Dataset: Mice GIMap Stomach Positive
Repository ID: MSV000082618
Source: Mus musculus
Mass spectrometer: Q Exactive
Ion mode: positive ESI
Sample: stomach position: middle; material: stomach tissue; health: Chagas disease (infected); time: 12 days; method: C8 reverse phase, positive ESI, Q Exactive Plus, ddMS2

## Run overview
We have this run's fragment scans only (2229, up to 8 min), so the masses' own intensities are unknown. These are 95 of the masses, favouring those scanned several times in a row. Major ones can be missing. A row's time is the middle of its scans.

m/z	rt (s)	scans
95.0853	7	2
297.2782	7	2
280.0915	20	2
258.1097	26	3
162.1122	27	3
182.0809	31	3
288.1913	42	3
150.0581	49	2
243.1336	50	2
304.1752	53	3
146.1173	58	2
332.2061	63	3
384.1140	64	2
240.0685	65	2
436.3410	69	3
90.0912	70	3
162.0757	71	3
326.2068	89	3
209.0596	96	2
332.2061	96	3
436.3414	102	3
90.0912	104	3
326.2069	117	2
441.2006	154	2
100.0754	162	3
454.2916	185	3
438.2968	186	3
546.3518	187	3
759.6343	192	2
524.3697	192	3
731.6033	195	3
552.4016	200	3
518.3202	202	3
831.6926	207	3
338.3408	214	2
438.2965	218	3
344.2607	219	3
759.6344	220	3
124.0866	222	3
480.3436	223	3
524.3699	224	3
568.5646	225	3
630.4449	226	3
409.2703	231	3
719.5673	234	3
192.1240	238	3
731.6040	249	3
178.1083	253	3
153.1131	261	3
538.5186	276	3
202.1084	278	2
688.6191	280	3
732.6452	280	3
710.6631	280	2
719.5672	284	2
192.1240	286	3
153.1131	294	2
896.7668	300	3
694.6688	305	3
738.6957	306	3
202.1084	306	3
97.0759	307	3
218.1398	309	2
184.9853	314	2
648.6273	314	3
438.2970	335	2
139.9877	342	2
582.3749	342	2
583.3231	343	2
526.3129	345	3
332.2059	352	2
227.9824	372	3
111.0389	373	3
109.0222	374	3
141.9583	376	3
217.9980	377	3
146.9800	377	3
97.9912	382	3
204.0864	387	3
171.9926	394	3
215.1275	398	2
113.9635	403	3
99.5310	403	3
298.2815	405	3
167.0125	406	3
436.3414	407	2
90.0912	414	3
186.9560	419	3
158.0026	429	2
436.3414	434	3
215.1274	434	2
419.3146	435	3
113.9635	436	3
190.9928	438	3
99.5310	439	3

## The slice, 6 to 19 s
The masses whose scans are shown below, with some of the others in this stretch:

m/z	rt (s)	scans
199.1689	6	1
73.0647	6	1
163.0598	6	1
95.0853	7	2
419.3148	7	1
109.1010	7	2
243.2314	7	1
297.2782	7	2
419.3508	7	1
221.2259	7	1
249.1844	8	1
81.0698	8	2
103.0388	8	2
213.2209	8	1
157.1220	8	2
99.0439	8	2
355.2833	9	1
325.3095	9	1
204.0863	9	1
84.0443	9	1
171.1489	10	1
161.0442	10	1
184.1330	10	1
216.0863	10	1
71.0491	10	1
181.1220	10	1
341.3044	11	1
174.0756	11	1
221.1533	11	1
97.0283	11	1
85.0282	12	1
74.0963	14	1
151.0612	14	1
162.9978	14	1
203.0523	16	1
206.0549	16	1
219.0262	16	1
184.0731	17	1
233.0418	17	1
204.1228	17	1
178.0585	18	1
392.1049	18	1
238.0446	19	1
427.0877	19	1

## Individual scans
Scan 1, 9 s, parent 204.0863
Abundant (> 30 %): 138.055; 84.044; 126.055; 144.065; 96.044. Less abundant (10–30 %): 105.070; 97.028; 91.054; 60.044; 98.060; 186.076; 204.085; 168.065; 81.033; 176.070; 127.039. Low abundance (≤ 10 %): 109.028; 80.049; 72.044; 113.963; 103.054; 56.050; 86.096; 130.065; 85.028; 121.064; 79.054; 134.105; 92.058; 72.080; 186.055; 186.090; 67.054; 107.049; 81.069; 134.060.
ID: Likely N-acetylglucosamine, CC(=O)NC1C(O)OC(CO)C(O)C1O or a close isomer (C8H15NO6, [M+H-H2O]+). A better scan would help confirm this. (p = 0.77).
Structure candidates, most likely first:
N-acetylglucosamine, CC(=O)NC1C(O)OC(CO)C(O)C1O as [M+H-H2O]+, p=0.18
N-Acetyl-D-Mannosamine, CC(=O)NC(C=O)C(O)C(O)C(O)CO as [M+H-H2O]+, p=0.11
CC(=O)NC1C(O)C(O)OC(CO)C1O as [M+H-H2O]+, p=0.09
CC1=NC2C(O1)OC(CO)C(O)C2O as [M+H]+, p=0.04
other, p=0.58
Peaks:
m/z 204.085 precursor
m/z 186.076 C8H12NO4+
m/z 168.065 C8H10NO3+
m/z 144.065 C6H10NO3+
m/z 138.055 C7H8NO2+
m/z 127.039 C6H7O3+
m/z 126.055 C6H8NO2+
m/z 109.028 C6H5O2+
m/z 107.049 C7H7O+
m/z 98.060 C5H8NO+
m/z 97.028 C5H5O2+
m/z 96.044 C5H6NO+
m/z 91.054 C7H7+
m/z 86.096 C5H12N+
m/z 85.028 C4H5O2+
m/z 84.044 C4H6NO+
m/z 81.069 C6H9+
m/z 81.033 C5H5O+
m/z 80.049 C5H6N+
m/z 79.054 C6H7+
m/z 72.080 C4H10N+
m/z 72.044 C3H6NO+
m/z 67.054 C5H7+
m/z 60.044 C2H6NO+
m/z 56.050 C3H6N+

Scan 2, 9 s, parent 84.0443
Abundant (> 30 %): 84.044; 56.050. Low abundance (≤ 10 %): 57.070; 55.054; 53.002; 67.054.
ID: Ion C4H6NO+, likely [M+H]+ of C4H5NO; structure open. (p = 0.80).
Peaks:
m/z 84.044 precursor
m/z 56.050 C3H6N+

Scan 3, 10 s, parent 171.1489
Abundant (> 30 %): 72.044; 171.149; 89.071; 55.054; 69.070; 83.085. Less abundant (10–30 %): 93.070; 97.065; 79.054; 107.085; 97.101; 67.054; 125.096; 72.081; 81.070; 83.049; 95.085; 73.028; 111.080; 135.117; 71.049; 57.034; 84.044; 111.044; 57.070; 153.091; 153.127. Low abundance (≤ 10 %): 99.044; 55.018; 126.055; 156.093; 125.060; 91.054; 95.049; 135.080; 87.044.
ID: Ion C9H19N2O+, likely [M+H]+ of C9H18N2O; structure open. (p = 0.76).
Structure candidates for C9H18N2O [M+H]+, most likely first:
3-Cyclohexyl-1,1-dimethylurea, CN(C)C(=O)NC1CCCCC1, p=0.12
other, p=0.88
Peaks:
m/z 171.149 precursor
m/z 125.096 C8H13O+
m/z 111.080 C7H11O+
m/z 107.085 C8H11+
m/z 97.101 C7H13+
m/z 97.065 C6H9O+
m/z 95.085 C7H11+
m/z 93.070 C7H9+
m/z 91.054 C7H7+
m/z 89.071 C3H9N2O+
m/z 84.044 C4H6NO+
m/z 83.085 C6H11+
m/z 83.049 C5H7O+
m/z 81.070 C6H9+
m/z 79.054 C6H7+
m/z 72.081 C4H10N+
m/z 72.044 C3H6NO+
m/z 71.049 C4H7O+
m/z 69.070 C5H9+
m/z 67.054 C5H7+
m/z 57.070 C4H9+
m/z 57.034 C3H5O+
m/z 55.054 C4H7+
m/z 55.018 C3H3O+

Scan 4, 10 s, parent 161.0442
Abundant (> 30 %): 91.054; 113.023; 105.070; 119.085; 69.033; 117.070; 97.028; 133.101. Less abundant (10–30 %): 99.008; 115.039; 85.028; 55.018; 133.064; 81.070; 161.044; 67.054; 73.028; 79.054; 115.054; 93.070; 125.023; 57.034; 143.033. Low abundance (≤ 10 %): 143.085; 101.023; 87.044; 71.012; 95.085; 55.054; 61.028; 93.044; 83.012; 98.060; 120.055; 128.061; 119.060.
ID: The ion is C6H9O5+.

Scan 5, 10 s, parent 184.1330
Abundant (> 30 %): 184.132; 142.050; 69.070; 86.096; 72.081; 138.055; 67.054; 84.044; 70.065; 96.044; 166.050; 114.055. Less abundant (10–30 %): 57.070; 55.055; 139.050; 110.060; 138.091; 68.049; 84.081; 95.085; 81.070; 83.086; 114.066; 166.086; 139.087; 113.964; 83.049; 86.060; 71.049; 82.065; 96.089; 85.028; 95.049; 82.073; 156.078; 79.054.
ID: Best ion formula, uncertain: C10H18NO2+. (p = 0.84).
Structure candidates for C10H17NO2 [M+H]+, most likely first:
Methyprylon, CCC1(CC)C(=O)NCC(C)C1=O, p=0.11
4-tert-butyl-2-hydroxyiminocyclohexan-1-one, CC(C)(C)C1CCC(=O)C(=NO)C1, p=0.04
other, p=0.85
Peaks:
m/z 184.132 precursor
m/z 138.091 C8H12NO+
m/z 114.055 C5H8NO2+
m/z 110.060 C6H8NO+
m/z 96.044 C5H6NO+
m/z 95.085 C7H11+
m/z 95.049 C6H7O+
m/z 86.096 C5H12N+
m/z 86.060 C4H8NO+
m/z 85.028 C4H5O2+
m/z 84.081 C5H10N+
m/z 84.044 C4H6NO+
m/z 83.086 C6H11+
m/z 83.049 C5H7O+
m/z 82.065 C5H8N+
m/z 81.070 C6H9+
m/z 79.054 C6H7+
m/z 72.081 C4H10N+
m/z 71.049 C4H7O+
m/z 70.065 C4H8N+
m/z 69.070 C5H9+
m/z 68.049 C4H6N+
m/z 67.054 C5H7+
m/z 57.070 C4H9+
m/z 55.055 C4H7+

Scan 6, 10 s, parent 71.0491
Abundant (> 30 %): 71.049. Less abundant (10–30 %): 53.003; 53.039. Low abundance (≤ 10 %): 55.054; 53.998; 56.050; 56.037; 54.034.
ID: Ion C4H7O+, likely [M+H]+ of C4H6O; structure open.

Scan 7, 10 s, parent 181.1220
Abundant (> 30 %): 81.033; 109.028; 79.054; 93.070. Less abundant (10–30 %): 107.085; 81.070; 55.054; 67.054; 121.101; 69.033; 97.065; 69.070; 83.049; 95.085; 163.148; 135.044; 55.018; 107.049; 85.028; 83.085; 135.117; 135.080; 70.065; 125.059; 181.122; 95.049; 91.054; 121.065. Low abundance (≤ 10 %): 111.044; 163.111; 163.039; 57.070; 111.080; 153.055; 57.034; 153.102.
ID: Neutral losses: CH2O2 to 135.117, C2H6O to 135.080, C4H8 to 125.059, C2H4O2 to 121.101. Low-mass fragments fit 153.102 C8H13N2O+, 135.117 C10H15+, 135.080 C9H11O+, 125.059 C7H9O2+, 121.101 C9H13+, 121.065 C8H9O+, 111.080 C7H11O+, 111.044 C6H7O2+, 109.028 C6H5O2+, 107.085 C8H11+, 107.049 C7H7O+, 97.065 C6H9O+, 95.085 C7H11+, 95.049 C6H7O+, 93.070 C7H9+, 91.054 C7H7+, 85.028 C4H5O2+, 83.085 C6H11+, 83.049 C5H7O+, 81.070 C6H9+, 81.033 C5H5O+, 79.054 C6H7+, 69.070 C5H9+, 69.033 C4H5O+, 67.054 C5H7+, 57.070 C4H9+, 57.034 C3H5O+, 55.054 C4H7+, 55.018 C3H3O+.

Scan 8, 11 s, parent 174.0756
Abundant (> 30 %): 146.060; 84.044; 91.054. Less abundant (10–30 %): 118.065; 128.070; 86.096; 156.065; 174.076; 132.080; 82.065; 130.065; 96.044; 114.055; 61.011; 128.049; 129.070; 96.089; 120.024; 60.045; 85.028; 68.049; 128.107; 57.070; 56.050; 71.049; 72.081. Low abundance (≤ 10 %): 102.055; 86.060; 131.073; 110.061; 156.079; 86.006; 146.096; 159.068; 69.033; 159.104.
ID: The ion is C7H12NO4+.

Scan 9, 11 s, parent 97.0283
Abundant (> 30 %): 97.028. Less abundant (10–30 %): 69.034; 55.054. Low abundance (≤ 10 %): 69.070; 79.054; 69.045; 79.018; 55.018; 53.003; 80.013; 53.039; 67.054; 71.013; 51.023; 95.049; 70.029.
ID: Ion C5H5O2+, likely [M+H]+ of C5H4O2; structure open.

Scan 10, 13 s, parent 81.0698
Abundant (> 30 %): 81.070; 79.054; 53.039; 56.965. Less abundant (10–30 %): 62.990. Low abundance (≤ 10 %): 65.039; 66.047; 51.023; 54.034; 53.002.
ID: The ion is C6H9+. May be an in-source fragment.

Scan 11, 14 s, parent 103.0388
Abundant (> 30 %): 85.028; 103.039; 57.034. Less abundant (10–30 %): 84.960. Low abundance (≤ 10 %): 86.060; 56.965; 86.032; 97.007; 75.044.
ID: Best ion formula, uncertain: C4H7O3+. May be an in-source fragment. (p = 0.58).
Peaks:
m/z 103.039 precursor
m/z 85.028 C4H5O2+
m/z 57.034 C3H5O+

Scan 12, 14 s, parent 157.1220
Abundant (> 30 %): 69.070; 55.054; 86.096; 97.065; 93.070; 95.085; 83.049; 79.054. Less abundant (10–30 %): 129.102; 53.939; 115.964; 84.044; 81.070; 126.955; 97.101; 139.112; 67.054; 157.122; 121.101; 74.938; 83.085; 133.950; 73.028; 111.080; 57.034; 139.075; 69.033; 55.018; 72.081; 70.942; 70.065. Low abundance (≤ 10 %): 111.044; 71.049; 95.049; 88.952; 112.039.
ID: Neutral losses: H2O to 139.112, 2 H2O to 121.101, C2H6O to 111.080, C2H4O2 to 97.101. Low-mass fragments fit 139.112 C9H15O+, 129.102 C6H13N2O+, 111.080 C7H11O+, 97.101 C7H13+, 97.065 C6H9O+, 95.085 C7H11+, 86.096 C5H12N+, 84.044 C4H6NO+, 83.085 C6H11+, 83.049 C5H7O+, 81.070 C6H9+, 73.028 C3H5O2+, 71.049 C4H7O+, 69.070 C5H9+, 69.033 C4H5O+, 67.054 C5H7+, 57.034 C3H5O+, 55.054 C4H7+, 55.018 C3H3O+.

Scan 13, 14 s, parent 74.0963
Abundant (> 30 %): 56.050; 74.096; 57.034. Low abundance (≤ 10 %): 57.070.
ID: Best ion formula, uncertain: C4H12N+.

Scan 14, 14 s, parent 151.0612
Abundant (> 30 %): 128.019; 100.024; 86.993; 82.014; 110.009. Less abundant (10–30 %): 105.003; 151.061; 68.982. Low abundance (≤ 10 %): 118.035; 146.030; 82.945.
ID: The ion is C6H7N4O+. A better scan would help confirm this. Some main peaks are unassigned, so the spectrum may be mixed.

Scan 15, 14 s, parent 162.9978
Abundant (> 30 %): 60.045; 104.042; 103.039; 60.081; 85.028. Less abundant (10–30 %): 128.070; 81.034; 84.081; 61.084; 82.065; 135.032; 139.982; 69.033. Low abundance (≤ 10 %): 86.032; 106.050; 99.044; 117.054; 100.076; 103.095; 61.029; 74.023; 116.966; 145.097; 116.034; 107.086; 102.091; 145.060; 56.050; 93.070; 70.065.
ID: Reads as inorganic or metal-containing ion. A better scan would help confirm this. (p = 0.78)

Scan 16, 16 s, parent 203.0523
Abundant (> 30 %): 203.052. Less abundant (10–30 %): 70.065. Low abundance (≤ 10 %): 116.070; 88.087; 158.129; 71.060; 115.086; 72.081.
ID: Low-mass fragments fit 71.060 C3H7N2+.

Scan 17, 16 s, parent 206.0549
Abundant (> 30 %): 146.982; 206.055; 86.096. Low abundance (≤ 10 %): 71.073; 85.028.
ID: [M+Na]+ of C5H14NO4P, probably Phosphocholine, C[N+](C)(C)CCOP(=O)([O-])O. (p = 0.90).
Structure candidates for C5H14NO4P [M+Na]+, most likely first:
Phosphocholine, C[N+](C)(C)CCOP(=O)([O-])O, p=0.90
other, p=0.10
Peaks:
m/z 206.055 precursor
m/z 146.982 C2H5NaO4P+
m/z 86.096 C5H12N+

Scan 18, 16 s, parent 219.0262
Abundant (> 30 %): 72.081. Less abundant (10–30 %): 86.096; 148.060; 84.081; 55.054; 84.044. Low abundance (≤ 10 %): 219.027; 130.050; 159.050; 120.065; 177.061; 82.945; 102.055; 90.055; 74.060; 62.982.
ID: Low-mass fragments fit 130.050 C5H8NO3+, 84.044 C4H6NO+.

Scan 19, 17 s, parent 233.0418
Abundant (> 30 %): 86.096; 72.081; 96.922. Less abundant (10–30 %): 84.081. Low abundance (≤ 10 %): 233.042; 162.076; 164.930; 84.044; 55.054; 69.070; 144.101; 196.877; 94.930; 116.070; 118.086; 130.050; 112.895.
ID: Low-mass fragments fit 84.081 C5H10N+, 84.044 C4H6NO+, 72.081 C4H10N+, 55.054 C4H7+.

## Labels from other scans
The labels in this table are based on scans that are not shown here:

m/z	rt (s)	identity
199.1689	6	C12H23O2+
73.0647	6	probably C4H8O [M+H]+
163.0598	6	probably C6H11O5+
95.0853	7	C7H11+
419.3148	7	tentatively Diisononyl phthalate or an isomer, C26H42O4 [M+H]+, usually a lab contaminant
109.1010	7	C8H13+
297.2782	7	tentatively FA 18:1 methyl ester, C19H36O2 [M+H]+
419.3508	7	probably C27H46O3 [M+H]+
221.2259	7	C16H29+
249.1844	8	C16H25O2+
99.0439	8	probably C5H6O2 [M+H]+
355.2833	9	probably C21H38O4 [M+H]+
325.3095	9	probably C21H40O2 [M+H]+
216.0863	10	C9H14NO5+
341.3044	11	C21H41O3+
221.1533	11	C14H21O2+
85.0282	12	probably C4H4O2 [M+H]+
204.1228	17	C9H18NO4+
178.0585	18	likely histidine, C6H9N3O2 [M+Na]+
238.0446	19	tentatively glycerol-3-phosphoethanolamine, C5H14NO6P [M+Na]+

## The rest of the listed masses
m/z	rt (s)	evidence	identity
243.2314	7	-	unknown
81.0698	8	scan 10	probably C6H9+
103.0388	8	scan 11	tentatively C4H7O3+
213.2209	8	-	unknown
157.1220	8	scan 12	unknown
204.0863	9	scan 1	likely N-acetylglucosamine or an isomer, C8H15NO6 [M+H-H2O]+
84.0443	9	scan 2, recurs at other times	probably C4H5NO [M+H]+ (perhaps background, or a peak's tail)
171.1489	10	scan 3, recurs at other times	probably C9H18N2O [M+H]+ (perhaps background, or a peak's tail)
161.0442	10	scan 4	probably C6H9O5+
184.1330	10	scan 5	tentatively C10H18NO2+
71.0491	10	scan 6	probably C4H6O [M+H]+
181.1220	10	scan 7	unknown
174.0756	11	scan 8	probably C7H12NO4+
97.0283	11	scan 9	probably C5H4O2 [M+H]+
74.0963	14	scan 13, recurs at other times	tentatively C4H12N+ (perhaps background, or a peak's tail)
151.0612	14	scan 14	probably C6H7N4O+ (the spectrum may be mixed)
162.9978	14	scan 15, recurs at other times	probably an inorganic or metal-containing ion (perhaps background, or a peak's tail)
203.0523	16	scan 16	unknown
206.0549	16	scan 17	likely Phosphocholine, C5H14NO4P [M+Na]+
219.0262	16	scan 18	unknown
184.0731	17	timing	probably [M+H]+ of the molecule that gives 206.0549 (likely Phosphocholine)
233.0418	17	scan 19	unknown
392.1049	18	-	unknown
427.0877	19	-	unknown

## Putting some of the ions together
- At 16 s, 2 masses probably come from one molecule, likely Phosphocholine (C5H14NO4P): 206.0549 [M+Na]+ and 184.0731 [M+H]+.